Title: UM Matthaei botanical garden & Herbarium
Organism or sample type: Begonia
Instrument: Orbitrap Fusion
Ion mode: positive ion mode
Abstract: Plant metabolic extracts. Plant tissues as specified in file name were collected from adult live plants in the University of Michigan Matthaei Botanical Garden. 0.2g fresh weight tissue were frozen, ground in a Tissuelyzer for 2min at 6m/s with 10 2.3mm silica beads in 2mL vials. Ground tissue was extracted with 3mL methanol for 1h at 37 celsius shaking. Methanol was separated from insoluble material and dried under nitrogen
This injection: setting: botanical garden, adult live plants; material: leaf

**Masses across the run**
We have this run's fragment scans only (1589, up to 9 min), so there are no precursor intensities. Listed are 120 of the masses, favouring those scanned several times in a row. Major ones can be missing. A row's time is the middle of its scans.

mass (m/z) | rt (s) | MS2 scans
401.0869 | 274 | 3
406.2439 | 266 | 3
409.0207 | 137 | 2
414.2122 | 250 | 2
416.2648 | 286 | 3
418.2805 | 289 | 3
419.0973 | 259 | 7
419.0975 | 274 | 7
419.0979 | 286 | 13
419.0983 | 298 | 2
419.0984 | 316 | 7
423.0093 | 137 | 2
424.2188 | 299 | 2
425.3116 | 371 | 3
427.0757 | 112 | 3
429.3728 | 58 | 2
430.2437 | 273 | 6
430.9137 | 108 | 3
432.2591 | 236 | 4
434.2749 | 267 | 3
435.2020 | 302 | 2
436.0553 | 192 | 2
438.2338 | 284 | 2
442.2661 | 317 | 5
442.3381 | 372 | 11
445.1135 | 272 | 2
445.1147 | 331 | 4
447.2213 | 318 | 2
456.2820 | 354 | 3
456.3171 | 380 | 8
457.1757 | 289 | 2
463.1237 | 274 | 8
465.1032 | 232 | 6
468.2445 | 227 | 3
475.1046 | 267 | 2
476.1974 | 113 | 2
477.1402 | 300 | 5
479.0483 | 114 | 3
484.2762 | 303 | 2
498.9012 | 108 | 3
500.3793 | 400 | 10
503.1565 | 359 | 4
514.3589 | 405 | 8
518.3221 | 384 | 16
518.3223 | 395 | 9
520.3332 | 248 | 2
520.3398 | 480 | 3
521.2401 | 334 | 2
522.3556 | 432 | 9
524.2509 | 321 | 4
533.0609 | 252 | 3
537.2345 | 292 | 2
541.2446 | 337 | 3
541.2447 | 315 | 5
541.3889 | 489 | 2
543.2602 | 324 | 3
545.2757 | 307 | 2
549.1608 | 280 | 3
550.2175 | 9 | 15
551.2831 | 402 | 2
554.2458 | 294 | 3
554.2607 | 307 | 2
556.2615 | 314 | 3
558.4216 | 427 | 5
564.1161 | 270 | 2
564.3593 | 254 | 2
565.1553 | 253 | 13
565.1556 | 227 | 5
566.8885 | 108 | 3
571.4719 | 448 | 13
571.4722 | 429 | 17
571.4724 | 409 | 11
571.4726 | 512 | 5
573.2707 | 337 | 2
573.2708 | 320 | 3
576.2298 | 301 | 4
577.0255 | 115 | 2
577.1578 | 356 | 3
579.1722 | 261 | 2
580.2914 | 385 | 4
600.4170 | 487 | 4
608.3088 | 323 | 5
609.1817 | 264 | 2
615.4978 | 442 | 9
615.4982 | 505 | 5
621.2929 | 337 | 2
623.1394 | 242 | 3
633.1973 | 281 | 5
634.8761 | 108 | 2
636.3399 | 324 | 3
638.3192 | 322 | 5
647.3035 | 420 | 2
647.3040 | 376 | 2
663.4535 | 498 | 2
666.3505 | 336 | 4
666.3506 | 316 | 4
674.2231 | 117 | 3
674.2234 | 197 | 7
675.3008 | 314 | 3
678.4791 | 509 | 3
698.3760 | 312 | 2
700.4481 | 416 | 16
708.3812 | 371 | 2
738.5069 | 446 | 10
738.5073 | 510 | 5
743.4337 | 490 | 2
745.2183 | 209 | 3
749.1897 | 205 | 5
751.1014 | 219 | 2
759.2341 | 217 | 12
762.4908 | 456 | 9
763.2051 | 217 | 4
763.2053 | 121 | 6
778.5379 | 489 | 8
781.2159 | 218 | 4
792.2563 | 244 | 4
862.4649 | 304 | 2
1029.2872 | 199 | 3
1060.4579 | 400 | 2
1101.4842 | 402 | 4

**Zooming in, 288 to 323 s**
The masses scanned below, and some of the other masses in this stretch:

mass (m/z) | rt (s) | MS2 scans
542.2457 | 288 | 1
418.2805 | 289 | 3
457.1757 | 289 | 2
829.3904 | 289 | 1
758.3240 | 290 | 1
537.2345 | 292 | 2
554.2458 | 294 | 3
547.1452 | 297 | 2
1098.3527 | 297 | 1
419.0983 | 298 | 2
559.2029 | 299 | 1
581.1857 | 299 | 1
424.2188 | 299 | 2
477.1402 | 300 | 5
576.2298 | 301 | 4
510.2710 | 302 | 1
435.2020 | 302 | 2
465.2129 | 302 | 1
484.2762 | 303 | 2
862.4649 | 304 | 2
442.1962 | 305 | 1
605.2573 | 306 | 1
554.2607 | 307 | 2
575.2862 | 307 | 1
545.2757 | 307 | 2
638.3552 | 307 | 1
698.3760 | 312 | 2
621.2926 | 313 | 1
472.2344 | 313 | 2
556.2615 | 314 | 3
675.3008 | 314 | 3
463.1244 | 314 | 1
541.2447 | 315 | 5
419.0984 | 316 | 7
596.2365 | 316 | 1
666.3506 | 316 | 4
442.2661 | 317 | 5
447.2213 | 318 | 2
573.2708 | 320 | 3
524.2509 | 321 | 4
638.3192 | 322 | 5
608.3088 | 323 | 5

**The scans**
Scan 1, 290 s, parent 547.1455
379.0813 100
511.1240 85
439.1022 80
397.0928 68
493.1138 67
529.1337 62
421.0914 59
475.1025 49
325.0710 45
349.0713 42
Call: Composition C26H27O13+; not identified further. Class: Flavonoids.
Fragment ions: m/z 325.0710 C18H13O6+; m/z 349.0713 C20H13O6+; m/z 379.0813 C21H15O7+; m/z 397.0928 C21H17O8+; m/z 421.0914 C23H17O8+; m/z 439.1022 C23H19O9+; m/z 475.1025 C26H19O9+; m/z 493.1138 C26H21O10+ loss of 3 H2O; m/z 511.1240 C26H23O11+ loss of 2 H2O; m/z 529.1337 C26H25O12+ loss of H2O

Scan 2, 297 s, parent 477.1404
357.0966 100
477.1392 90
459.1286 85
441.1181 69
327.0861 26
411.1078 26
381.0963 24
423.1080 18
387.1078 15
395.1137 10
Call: Composition C23H25O11+; not identified further.
Fragment ions: m/z 327.0861 C18H15O6+; m/z 357.0966 C19H17O7+; m/z 381.0963 C21H17O7+; m/z 387.1078 C20H19O8+ loss of C3H6O3; m/z 395.1137 C22H19O7+; m/z 411.1078 C22H19O8+; m/z 423.1080 C23H19O8+ loss of 3 H2O; m/z 441.1181 C23H21O9+ loss of 2 H2O; m/z 459.1286 C23H23O10+ loss of H2O; m/z 477.1392 C23H25O11+ (precursor)

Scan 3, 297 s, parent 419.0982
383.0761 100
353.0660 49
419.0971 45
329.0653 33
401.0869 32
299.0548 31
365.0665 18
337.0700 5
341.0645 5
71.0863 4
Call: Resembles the [M+H]+ spectrum of 2'-Hydroxygenistein 8-C-glucoside (O=c1c(-c2ccc(O)cc2O)coc2c(C3OC(CO)C(O)C(O)C3O)c(O)cc(O)c12, m/z 449.1078); the precursor differs by -CH2O. Formula C20H18O10, [M+H]+. The link is tentative.
Fragment ions: m/z 299.0548 C16H11O6+; m/z 329.0653 C17H13O7+ loss of C3H6O3; m/z 337.0700 C19H13O6+; m/z 353.0660 C19H13O7+; m/z 365.0665 C20H13O7+ loss of 3 H2O; m/z 383.0761 C20H15O8+ loss of 2 H2O; m/z 401.0869 C20H17O9+ loss of H2O; m/z 419.0971 C20H19O10+ (precursor)

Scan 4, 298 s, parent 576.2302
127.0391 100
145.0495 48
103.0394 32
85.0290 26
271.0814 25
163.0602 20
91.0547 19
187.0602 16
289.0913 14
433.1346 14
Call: C25H38NO14+; most likely C25H34O14 as [M+NH4]+. No structure assigned. Class: Saccharolipids.
Fragment ions: m/z 85.0290 C4H5O2+; m/z 91.0547 C7H7+; m/z 103.0394 C4H7O3+; m/z 127.0391 C6H7O3+; m/z 145.0495 C6H9O4+; m/z 163.0602 C6H11O5+; m/z 187.0602 C8H11O5+; m/z 271.0814 C12H15O7+; m/z 289.0913 C12H17O8+; m/z 433.1346 C18H25O12+

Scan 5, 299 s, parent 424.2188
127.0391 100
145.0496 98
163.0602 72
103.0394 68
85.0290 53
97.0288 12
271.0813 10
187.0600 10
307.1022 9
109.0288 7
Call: C18H34NO10+; most likely C18H30O10 as [M+NH4]+. No structure assigned. Class: Saccharolipids.
Fragment ions: m/z 85.0290 C4H5O2+; m/z 97.0288 C5H5O2+; m/z 103.0394 C4H7O3+; m/z 109.0288 C6H5O2+; m/z 127.0391 C6H7O3+; m/z 145.0496 C6H9O4+; m/z 163.0602 C6H11O5+; m/z 187.0600 C8H11O5+; m/z 307.1022 C12H19O9+
Possible structures for C18H30O10 [M+NH4]+ (probability): 16% CCC=CCCOC1OC(COC(=O)CC(C)(O)CC(=O)O)C(O)C(O)C1O (in silico); 84% other

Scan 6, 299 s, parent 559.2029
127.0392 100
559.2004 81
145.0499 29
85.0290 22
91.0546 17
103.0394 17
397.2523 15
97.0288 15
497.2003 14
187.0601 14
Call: Elutes with scan 4, and the two masses fit one molecule, C25H34O14, as [M+NH4]+ there and [M+H]+ here. The ion is then C25H35O14+.
Fragment ions: m/z 85.0290 C4H5O2+; m/z 91.0546 C7H7+; m/z 97.0288 C5H5O2+; m/z 103.0394 C4H7O3+; m/z 127.0392 C6H7O3+; m/z 145.0499 C6H9O4+; m/z 187.0601 C8H11O5+; m/z 559.2004 C25H35O14+ (precursor)

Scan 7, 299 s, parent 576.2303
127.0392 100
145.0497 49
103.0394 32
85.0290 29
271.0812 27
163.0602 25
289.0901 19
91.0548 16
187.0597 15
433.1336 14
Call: C25H38NO14+; most likely C25H34O14 as [M+NH4]+. No structure assigned. Class: Saccharolipids.
Fragment ions: m/z 85.0290 C4H5O2+; m/z 91.0548 C7H7+; m/z 103.0394 C4H7O3+; m/z 127.0392 C6H7O3+; m/z 145.0497 C6H9O4+; m/z 163.0602 C6H11O5+; m/z 187.0597 C8H11O5+; m/z 271.0812 C12H15O7+; m/z 433.1336 C18H25O12+

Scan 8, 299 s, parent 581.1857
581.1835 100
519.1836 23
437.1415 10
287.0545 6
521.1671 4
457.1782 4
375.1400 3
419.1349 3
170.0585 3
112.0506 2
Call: Elutes with scan 4, and together they fit one molecule, C25H34O14, as [M+NH4]+ there and [M+Na]+ here. So this ion is probably C25H34NaO14+.
Fragment ions: m/z 170.0585 C8H10O4+•; m/z 419.1349 C21H23O9+; m/z 437.1415 C19H26NaO10+; m/z 519.1836 C24H32NaO11+ loss of CH2O3; m/z 581.1835 C25H34NaO14+ (precursor)

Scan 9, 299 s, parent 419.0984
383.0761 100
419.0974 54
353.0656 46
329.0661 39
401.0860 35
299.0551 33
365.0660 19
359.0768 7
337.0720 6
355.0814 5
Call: Level 3: related to the [M+H]+ ion of 2'-Hydroxygenistein 8-C-glucoside, O=c1c(-c2ccc(O)cc2O)coc2c(C3OC(CO)C(O)C(O)C3O)c(O)cc(O)c12, with -CH2O (-30.0106 Da). So [M+H]+ of C20H18O10. The formula is firmer than the structure.
Fragment ions: m/z 299.0551 C16H11O6+; m/z 329.0661 C17H13O7+ loss of C3H6O3; m/z 337.0720 C19H13O6+; m/z 353.0656 C19H13O7+; m/z 355.0814 C19H15O7+ loss of CH2O2 + H2O; m/z 359.0768 C18H15O8+ loss of C2H4O2; m/z 365.0660 C20H13O7+ loss of 3 H2O; m/z 383.0761 C20H15O8+ loss of 2 H2O; m/z 401.0860 C20H17O9+ loss of H2O; m/z 419.0974 C20H19O10+ (precursor)

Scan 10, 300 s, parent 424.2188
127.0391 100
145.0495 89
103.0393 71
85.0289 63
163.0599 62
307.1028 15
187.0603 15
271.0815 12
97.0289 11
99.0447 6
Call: C18H34NO10+; most likely C18H30O10 as [M+NH4]+. No structure assigned. Class: Saccharolipids.
Fragment ions: m/z 85.0289 C4H5O2+; m/z 97.0289 C5H5O2+; m/z 99.0447 C5H7O2+; m/z 103.0393 C4H7O3+; m/z 127.0391 C6H7O3+; m/z 145.0495 C6H9O4+; m/z 163.0599 C6H11O5+; m/z 187.0603 C8H11O5+; m/z 307.1028 C12H19O9+
Possible structures for C18H30O10 [M+NH4]+ (probability): 16% CCC=CCCOC1OC(COC(=O)CC(C)(O)CC(=O)O)C(O)C(O)C1O (in silico); 84% other

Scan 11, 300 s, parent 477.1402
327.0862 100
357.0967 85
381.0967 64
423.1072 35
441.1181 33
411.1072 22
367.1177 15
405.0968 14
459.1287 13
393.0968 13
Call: C23H25O11+; most likely C23H24O11 as [M+H]+. No structure assigned. Class: Flavonoids.
Fragment ions: m/z 327.0862 C18H15O6+; m/z 357.0967 C19H17O7+; m/z 367.1177 C21H19O6+; m/z 381.0967 C21H17O7+; m/z 393.0968 C22H17O7+; m/z 405.0968 C23H17O7+; m/z 411.1072 C22H19O8+; m/z 423.1072 C23H19O8+ loss of 3 H2O; m/z 441.1181 C23H21O9+ loss of 2 H2O; m/z 459.1287 C23H23O10+ loss of H2O

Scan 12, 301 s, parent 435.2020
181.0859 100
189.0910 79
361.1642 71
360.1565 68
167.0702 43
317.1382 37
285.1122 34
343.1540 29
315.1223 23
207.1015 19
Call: Composition C23H31O8+; not identified further.
Fragment ions: m/z 167.0702 C9H11O3+; m/z 181.0859 C10H13O3+; m/z 189.0910 C12H13O2+; m/z 207.1015 C12H15O3+; m/z 285.1122 C17H17O4+; m/z 315.1223 C18H19O5+; m/z 317.1382 C18H21O5+; m/z 343.1540 C20H23O5+ loss of C3H8O3; m/z 360.1565 C20H24O6+•; m/z 361.1642 C20H25O6+ loss of C3H6O2

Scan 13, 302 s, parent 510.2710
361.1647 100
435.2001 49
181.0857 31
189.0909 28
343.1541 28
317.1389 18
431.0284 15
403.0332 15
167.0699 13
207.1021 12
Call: C26H40NO9+; most likely C26H36O9 as [M+NH4]+. No structure assigned. A better scan would help confirm this.
Fragment ions: m/z 167.0699 C9H11O3+; m/z 181.0857 C10H13O3+; m/z 189.0909 C12H13O2+; m/z 207.1021 C12H15O3+; m/z 317.1389 C18H21O5+; m/z 361.1647 C20H25O6+

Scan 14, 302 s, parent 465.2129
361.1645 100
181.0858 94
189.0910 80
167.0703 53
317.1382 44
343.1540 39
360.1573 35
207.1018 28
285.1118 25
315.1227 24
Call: C24H33O9+; most likely C24H32O9 as [M+H]+. No structure assigned.
Fragment ions: m/z 167.0703 C9H11O3+; m/z 181.0858 C10H13O3+; m/z 189.0910 C12H13O2+; m/z 207.1018 C12H15O3+; m/z 285.1118 C17H17O4+; m/z 315.1227 C18H19O5+; m/z 317.1382 C18H21O5+; m/z 343.1540 C20H23O5+; m/z 360.1573 C20H24O6+•; m/z 361.1645 C20H25O6+

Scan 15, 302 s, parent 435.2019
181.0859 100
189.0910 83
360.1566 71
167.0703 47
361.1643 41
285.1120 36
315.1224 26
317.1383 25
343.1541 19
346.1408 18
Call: Composition C23H31O8+; not identified further.
Fragment ions: m/z 167.0703 C9H11O3+; m/z 181.0859 C10H13O3+; m/z 189.0910 C12H13O2+; m/z 285.1120 C17H17O4+; m/z 315.1224 C18H19O5+; m/z 317.1383 C18H21O5+; m/z 343.1541 C20H23O5+ loss of C3H8O3; m/z 346.1408 C19H22O6+•; m/z 360.1566 C20H24O6+•; m/z 361.1643 C20H25O6+ loss of C3H6O2

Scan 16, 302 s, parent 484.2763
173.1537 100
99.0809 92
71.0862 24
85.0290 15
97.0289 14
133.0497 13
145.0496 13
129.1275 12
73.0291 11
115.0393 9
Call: C21H42NO11+; most likely C21H38O11 as [M+NH4]+. No structure assigned. Class: Fatty Acyls.
Fragment ions: m/z 71.0862 C5H11+; m/z 73.0291 C3H5O2+; m/z 85.0290 C4H5O2+; m/z 97.0289 C5H5O2+; m/z 99.0809 C6H11O+; m/z 115.0393 C5H7O3+; m/z 129.1275 C8H17O+; m/z 133.0497 C5H9O4+; m/z 145.0496 C6H9O4+; m/z 173.1537 C10H21O2+

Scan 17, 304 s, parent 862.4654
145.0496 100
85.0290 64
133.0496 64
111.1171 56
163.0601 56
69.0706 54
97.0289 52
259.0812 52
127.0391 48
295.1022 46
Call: Tentative composition C38H72NO20+.
Fragment ions: m/z 69.0706 C5H9+; m/z 85.0290 C4H5O2+; m/z 97.0289 C5H5O2+; m/z 111.1171 C8H15+; m/z 127.0391 C6H7O3+; m/z 133.0496 C5H9O4+; m/z 145.0496 C6H9O4+; m/z 163.0601 C6H11O5+; m/z 259.0812 C11H15O7+; m/z 295.1022 C11H19O9+

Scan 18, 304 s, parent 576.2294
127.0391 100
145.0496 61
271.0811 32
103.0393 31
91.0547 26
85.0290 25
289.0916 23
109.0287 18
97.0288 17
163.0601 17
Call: C25H38NO14+; most likely C25H34O14 as [M+NH4]+. No structure assigned. Class: Saccharolipids.
Fragment ions: m/z 85.0290 C4H5O2+; m/z 91.0547 C7H7+; m/z 97.0288 C5H5O2+; m/z 103.0393 C4H7O3+; m/z 109.0287 C6H5O2+; m/z 127.0391 C6H7O3+; m/z 145.0496 C6H9O4+; m/z 163.0601 C6H11O5+; m/z 271.0811 C12H15O7+; m/z 289.0916 C12H17O8+

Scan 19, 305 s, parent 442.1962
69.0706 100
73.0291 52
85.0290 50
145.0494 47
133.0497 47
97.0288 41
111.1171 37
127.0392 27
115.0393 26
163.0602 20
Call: Tentative composition C23H28N3O6+. A better scan would help confirm this.
Fragment ions: m/z 69.0706 C5H9+; m/z 73.0291 C3H5O2+; m/z 85.0290 C4H5O2+; m/z 97.0288 C5H5O2+; m/z 111.1171 C8H15+; m/z 115.0393 C5H7O3+; m/z 127.0392 C6H7O3+; m/z 133.0497 C5H9O4+; m/z 145.0494 C6H9O4+; m/z 163.0602 C6H11O5+

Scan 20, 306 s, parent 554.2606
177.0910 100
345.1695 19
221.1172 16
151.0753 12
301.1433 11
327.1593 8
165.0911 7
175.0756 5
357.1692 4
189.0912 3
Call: Tentatively COc1ccc(C2Oc3c(OC)cc(CCCO)cc3C2COC2OC(CO)C(O)C(O)C2O)cc1OC or a related isomer (C27H36O11, [M+NH4]+).
Fragment ions: m/z 151.0753 C9H11O2+; m/z 165.0911 C10H13O2+; m/z 175.0756 C11H11O2+; m/z 177.0910 C11H13O2+; m/z 221.1172 C13H17O3+; m/z 301.1433 C18H21O4+; m/z 327.1593 C20H23O4+; m/z 345.1695 C20H25O5+; m/z 357.1692 C21H25O5+

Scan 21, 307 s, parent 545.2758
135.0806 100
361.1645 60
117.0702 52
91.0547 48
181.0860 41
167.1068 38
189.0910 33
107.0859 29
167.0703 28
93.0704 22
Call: Composition C30H41O9+; not identified further.
Fragment ions: m/z 91.0547 C7H7+; m/z 93.0704 C7H9+; m/z 107.0859 C8H11+; m/z 117.0702 C9H9+; m/z 135.0806 C9H11O+; m/z 167.0703 C9H11O3+; m/z 167.1068 C10H15O2+; m/z 181.0860 C10H13O3+; m/z 189.0910 C12H13O2+; m/z 361.1645 C20H25O6+

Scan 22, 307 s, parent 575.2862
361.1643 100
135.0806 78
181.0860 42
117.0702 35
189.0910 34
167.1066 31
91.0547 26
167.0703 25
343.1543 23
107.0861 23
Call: Ranked ion formulas (unconfirmed): C31H43O10+ 0.75. If C31H43O10+: fragment formulas: 361.1643 C20H25O6+, 343.1543 C20H23O5+, 189.0910 C12H13O2+, 181.0860 C10H13O3+, 167.1066 C10H15O2+, 167.0703 C9H11O3+, 135.0806 C9H11O+, 117.0702 C9H9+, 107.0861 C8H11+, 91.0547 C7H7+.

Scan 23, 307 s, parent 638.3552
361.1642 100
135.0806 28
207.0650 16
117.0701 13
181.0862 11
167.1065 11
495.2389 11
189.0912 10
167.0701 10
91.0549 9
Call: Tentative composition C32H49N5NaO7+. This ion alone may not settle the call.
Fragment ions: m/z 91.0549 C7H7+; m/z 117.0701 C9H9+; m/z 135.0806 C9H11O+; m/z 167.0701 C9H11O3+; m/z 167.1065 C10H15O2+; m/z 181.0862 C10H13O3+; m/z 189.0912 C12H13O2+

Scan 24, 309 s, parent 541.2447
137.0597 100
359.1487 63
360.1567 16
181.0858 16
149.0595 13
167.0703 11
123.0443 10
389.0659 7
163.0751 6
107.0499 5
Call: Tentative composition C30H37O9+.
Fragment ions: m/z 107.0499 C7H7O+; m/z 123.0443 C7H7O2+; m/z 137.0597 C8H9O2+; m/z 149.0595 C9H9O2+; m/z 163.0751 C10H11O2+; m/z 167.0703 C9H11O3+; m/z 181.0858 C10H13O3+; m/z 359.1487 C20H23O6+; m/z 360.1567 C20H24O6+•

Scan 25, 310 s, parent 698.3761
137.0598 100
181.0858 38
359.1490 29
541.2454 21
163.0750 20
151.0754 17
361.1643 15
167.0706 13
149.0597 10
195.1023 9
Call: Ranked ion formulas (unconfirmed): C35H56NO13+ 0.48.

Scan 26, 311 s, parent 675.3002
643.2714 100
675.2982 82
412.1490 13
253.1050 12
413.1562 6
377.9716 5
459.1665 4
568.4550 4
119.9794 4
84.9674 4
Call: Ranked ion formulas (unconfirmed): C38H42F3N4O2S+ 0.16.

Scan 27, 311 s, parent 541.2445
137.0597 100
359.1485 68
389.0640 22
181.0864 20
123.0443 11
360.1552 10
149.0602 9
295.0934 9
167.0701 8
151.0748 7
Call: Tentative composition C30H37O9+.
Fragment ions: m/z 123.0443 C7H7O2+; m/z 137.0597 C8H9O2+; m/z 149.0602 C9H9O2+; m/z 167.0701 C9H11O3+; m/z 181.0864 C10H13O3+; m/z 359.1485 C20H23O6+

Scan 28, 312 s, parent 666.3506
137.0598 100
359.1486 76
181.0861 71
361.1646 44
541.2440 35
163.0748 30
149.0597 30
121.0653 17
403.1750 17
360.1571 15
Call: Tentative composition C32H53NNaO12+. This ion alone may not settle the call.
Fragment ions: m/z 121.0653 C8H9O+; m/z 137.0598 C8H9O2+; m/z 149.0597 C9H9O2+; m/z 163.0748 C10H11O2+; m/z 181.0861 C10H13O3+; m/z 403.1750 C20H28NaO7+

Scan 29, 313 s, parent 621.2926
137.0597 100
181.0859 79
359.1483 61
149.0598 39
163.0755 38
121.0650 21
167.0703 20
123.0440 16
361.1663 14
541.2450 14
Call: Tentative composition C32H45O12+. A better scan would help confirm this.
Fragment ions: m/z 121.0650 C8H9O+; m/z 123.0440 C7H7O2+; m/z 137.0597 C8H9O2+; m/z 149.0598 C9H9O2+; m/z 163.0755 C10H11O2+; m/z 167.0703 C9H11O3+; m/z 181.0859 C10H13O3+; m/z 359.1483 C20H23O6+; m/z 361.1663 C20H25O6+; m/z 541.2450 C30H37O9+

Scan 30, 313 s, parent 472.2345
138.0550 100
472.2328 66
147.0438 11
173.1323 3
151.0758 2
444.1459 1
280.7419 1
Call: Ranked ion formulas (unconfirmed): C26H34NO7+ 0.37.

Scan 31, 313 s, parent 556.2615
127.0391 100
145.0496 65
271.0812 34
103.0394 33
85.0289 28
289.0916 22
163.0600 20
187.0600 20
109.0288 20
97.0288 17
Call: Tentative composition C23H42NO14+.
Fragment ions: m/z 85.0289 C4H5O2+; m/z 97.0288 C5H5O2+; m/z 103.0394 C4H7O3+; m/z 109.0288 C6H5O2+; m/z 127.0391 C6H7O3+; m/z 145.0496 C6H9O4+; m/z 163.0600 C6H11O5+; m/z 187.0600 C8H11O5+; m/z 271.0812 C12H15O7+; m/z 289.0916 C12H17O8+

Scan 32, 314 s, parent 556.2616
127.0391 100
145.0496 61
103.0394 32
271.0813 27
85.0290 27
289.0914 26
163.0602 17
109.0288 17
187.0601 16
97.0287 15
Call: Tentative composition C23H42NO14+.
Fragment ions: m/z 85.0290 C4H5O2+; m/z 97.0287 C5H5O2+; m/z 103.0394 C4H7O3+; m/z 109.0288 C6H5O2+; m/z 127.0391 C6H7O3+; m/z 145.0496 C6H9O4+; m/z 163.0602 C6H11O5+; m/z 187.0601 C8H11O5+; m/z 271.0813 C12H15O7+; m/z 289.0914 C12H17O8+

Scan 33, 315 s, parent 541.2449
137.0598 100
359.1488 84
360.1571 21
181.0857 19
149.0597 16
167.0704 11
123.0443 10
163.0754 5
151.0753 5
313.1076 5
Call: Tentative composition C30H37O9+.
Fragment ions: m/z 123.0443 C7H7O2+; m/z 137.0598 C8H9O2+; m/z 149.0597 C9H9O2+; m/z 151.0753 C9H11O2+; m/z 163.0754 C10H11O2+; m/z 167.0704 C9H11O3+; m/z 181.0857 C10H13O3+; m/z 313.1076 C18H17O5+; m/z 359.1488 C20H23O6+; m/z 360.1571 C20H24O6+•

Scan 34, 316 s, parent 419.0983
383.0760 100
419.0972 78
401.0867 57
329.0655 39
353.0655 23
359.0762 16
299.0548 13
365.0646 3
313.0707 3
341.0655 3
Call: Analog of 2'-Hydroxygenistein 8-C-glucoside (O=c1c(-c2ccc(O)cc2O)coc2c(C3OC(CO)C(O)C(O)C3O)c(O)cc(O)c12); mass difference -30.0106, -CH2O. Formula C20H18O10, [M+H]+. The link is tentative.
Fragment ions: m/z 299.0548 C16H11O6+; m/z 329.0655 C17H13O7+ loss of C3H6O3; m/z 341.0655 C18H13O7+ loss of C2H6O3; m/z 353.0655 C19H13O7+; m/z 359.0762 C18H15O8+ loss of C2H4O2; m/z 383.0760 C20H15O8+ loss of 2 H2O; m/z 401.0867 C20H17O9+ loss of H2O; m/z 419.0972 C20H19O10+ (precursor)

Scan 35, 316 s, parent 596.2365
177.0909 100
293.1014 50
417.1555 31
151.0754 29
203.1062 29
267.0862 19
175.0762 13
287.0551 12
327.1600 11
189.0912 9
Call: Ranked ion formulas (unconfirmed): C28H38NO13+ 0.24.

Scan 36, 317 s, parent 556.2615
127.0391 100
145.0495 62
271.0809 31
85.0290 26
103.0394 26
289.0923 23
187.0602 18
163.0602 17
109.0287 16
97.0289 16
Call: Tentative composition C23H42NO14+.
Fragment ions: m/z 85.0290 C4H5O2+; m/z 97.0289 C5H5O2+; m/z 103.0394 C4H7O3+; m/z 109.0287 C6H5O2+; m/z 127.0391 C6H7O3+; m/z 145.0495 C6H9O4+; m/z 163.0602 C6H11O5+; m/z 187.0602 C8H11O5+; m/z 271.0809 C12H15O7+; m/z 289.0923 C12H17O8+

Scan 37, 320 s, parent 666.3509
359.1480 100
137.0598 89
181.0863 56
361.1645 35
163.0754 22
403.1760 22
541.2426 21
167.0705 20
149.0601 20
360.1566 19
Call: Unknown.

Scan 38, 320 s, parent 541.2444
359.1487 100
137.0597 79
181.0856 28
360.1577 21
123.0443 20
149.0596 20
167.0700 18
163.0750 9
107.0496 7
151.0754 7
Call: Tentative composition C30H37O9+.
Fragment ions: m/z 107.0496 C7H7O+; m/z 123.0443 C7H7O2+; m/z 137.0597 C8H9O2+; m/z 149.0596 C9H9O2+; m/z 151.0754 C9H11O2+; m/z 163.0750 C10H11O2+; m/z 167.0700 C9H11O3+; m/z 181.0856 C10H13O3+; m/z 359.1487 C20H23O6+; m/z 360.1577 C20H24O6+•

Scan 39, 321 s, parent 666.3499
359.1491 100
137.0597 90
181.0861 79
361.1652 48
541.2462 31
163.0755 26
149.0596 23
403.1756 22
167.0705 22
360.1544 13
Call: Unknown.

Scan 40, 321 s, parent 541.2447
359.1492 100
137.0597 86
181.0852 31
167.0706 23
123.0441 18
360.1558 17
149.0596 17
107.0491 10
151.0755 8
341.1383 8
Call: Tentative composition C30H37O9+.
Fragment ions: m/z 107.0491 C7H7O+; m/z 123.0441 C7H7O2+; m/z 137.0597 C8H9O2+; m/z 149.0596 C9H9O2+; m/z 151.0755 C9H11O2+; m/z 167.0706 C9H11O3+; m/z 341.1383 C20H21O5+; m/z 359.1492 C20H23O6+; m/z 360.1558 C20H24O6+•

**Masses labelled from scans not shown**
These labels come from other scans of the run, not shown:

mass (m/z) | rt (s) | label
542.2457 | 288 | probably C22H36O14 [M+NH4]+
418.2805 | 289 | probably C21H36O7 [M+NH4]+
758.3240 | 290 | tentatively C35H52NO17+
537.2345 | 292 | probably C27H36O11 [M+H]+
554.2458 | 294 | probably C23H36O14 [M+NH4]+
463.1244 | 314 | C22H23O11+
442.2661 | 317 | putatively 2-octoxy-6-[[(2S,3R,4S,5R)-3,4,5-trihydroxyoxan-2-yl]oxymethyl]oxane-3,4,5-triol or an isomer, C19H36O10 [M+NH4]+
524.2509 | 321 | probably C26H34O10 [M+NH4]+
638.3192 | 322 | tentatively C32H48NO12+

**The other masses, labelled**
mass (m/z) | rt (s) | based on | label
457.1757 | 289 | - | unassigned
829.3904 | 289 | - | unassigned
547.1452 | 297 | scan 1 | C26H27O13+
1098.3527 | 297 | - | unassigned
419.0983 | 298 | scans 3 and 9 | probably C20H18O10 [M+H]+
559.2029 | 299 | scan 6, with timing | probably [M+H]+ of the molecule that gives 576.2298 (C25H34O14)
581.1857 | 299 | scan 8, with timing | probably [M+Na]+ of the molecule that gives 576.2298 (C25H34O14)
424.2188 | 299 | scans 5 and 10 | probably C18H30O10 [M+NH4]+
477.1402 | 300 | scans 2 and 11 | probably C23H24O11 [M+H]+
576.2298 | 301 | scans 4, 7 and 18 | probably C25H34O14 [M+NH4]+
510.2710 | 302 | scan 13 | probably C26H36O9 [M+NH4]+
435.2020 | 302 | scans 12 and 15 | C23H31O8+
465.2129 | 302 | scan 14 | probably C24H32O9 [M+H]+
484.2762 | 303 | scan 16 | probably C21H38O11 [M+NH4]+
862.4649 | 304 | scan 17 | tentatively C38H72NO20+
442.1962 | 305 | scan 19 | tentatively C23H28N3O6+
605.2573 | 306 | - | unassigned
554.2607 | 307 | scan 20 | tentatively COc1ccc(C2Oc3c(OC)cc(CCCO)cc3C2COC2OC(CO)C(O)C(O)C2O)cc1OC or an isomer, C27H36O11 [M+NH4]+
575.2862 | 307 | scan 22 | unassigned
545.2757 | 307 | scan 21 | C30H41O9+
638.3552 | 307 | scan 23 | tentatively C32H49N5NaO7+
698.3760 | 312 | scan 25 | unassigned
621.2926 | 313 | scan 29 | tentatively C32H45O12+
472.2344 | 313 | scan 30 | unassigned
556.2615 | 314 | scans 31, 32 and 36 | tentatively C23H42NO14+
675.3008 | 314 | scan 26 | unassigned
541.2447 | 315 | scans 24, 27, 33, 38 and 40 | tentatively C30H37O9+
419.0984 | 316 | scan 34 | probably C20H18O10 [M+H]+
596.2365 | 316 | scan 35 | unassigned
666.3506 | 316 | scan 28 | tentatively C32H53NNaO12+
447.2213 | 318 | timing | probably [M+Na]+ of the molecule that gives 442.2661 (C19H36O10)
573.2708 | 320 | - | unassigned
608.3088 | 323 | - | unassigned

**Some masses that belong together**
- At 301 s, 3 masses probably come from one molecule, C25H34O14: 576.2298 [M+NH4]+, 559.2029 [M+H]+ and 581.1857 [M+Na]+.
- At 317 s, 2 masses probably come from one molecule, putatively 2-octoxy-6-[[(2S,3R,4S,5R)-3,4,5-trihydroxyoxan-2-yl]oxymethyl]oxane-3,4,5-triol or an isomer (C19H36O10): 442.2661 [M+NH4]+ and 447.2213 [M+Na]+.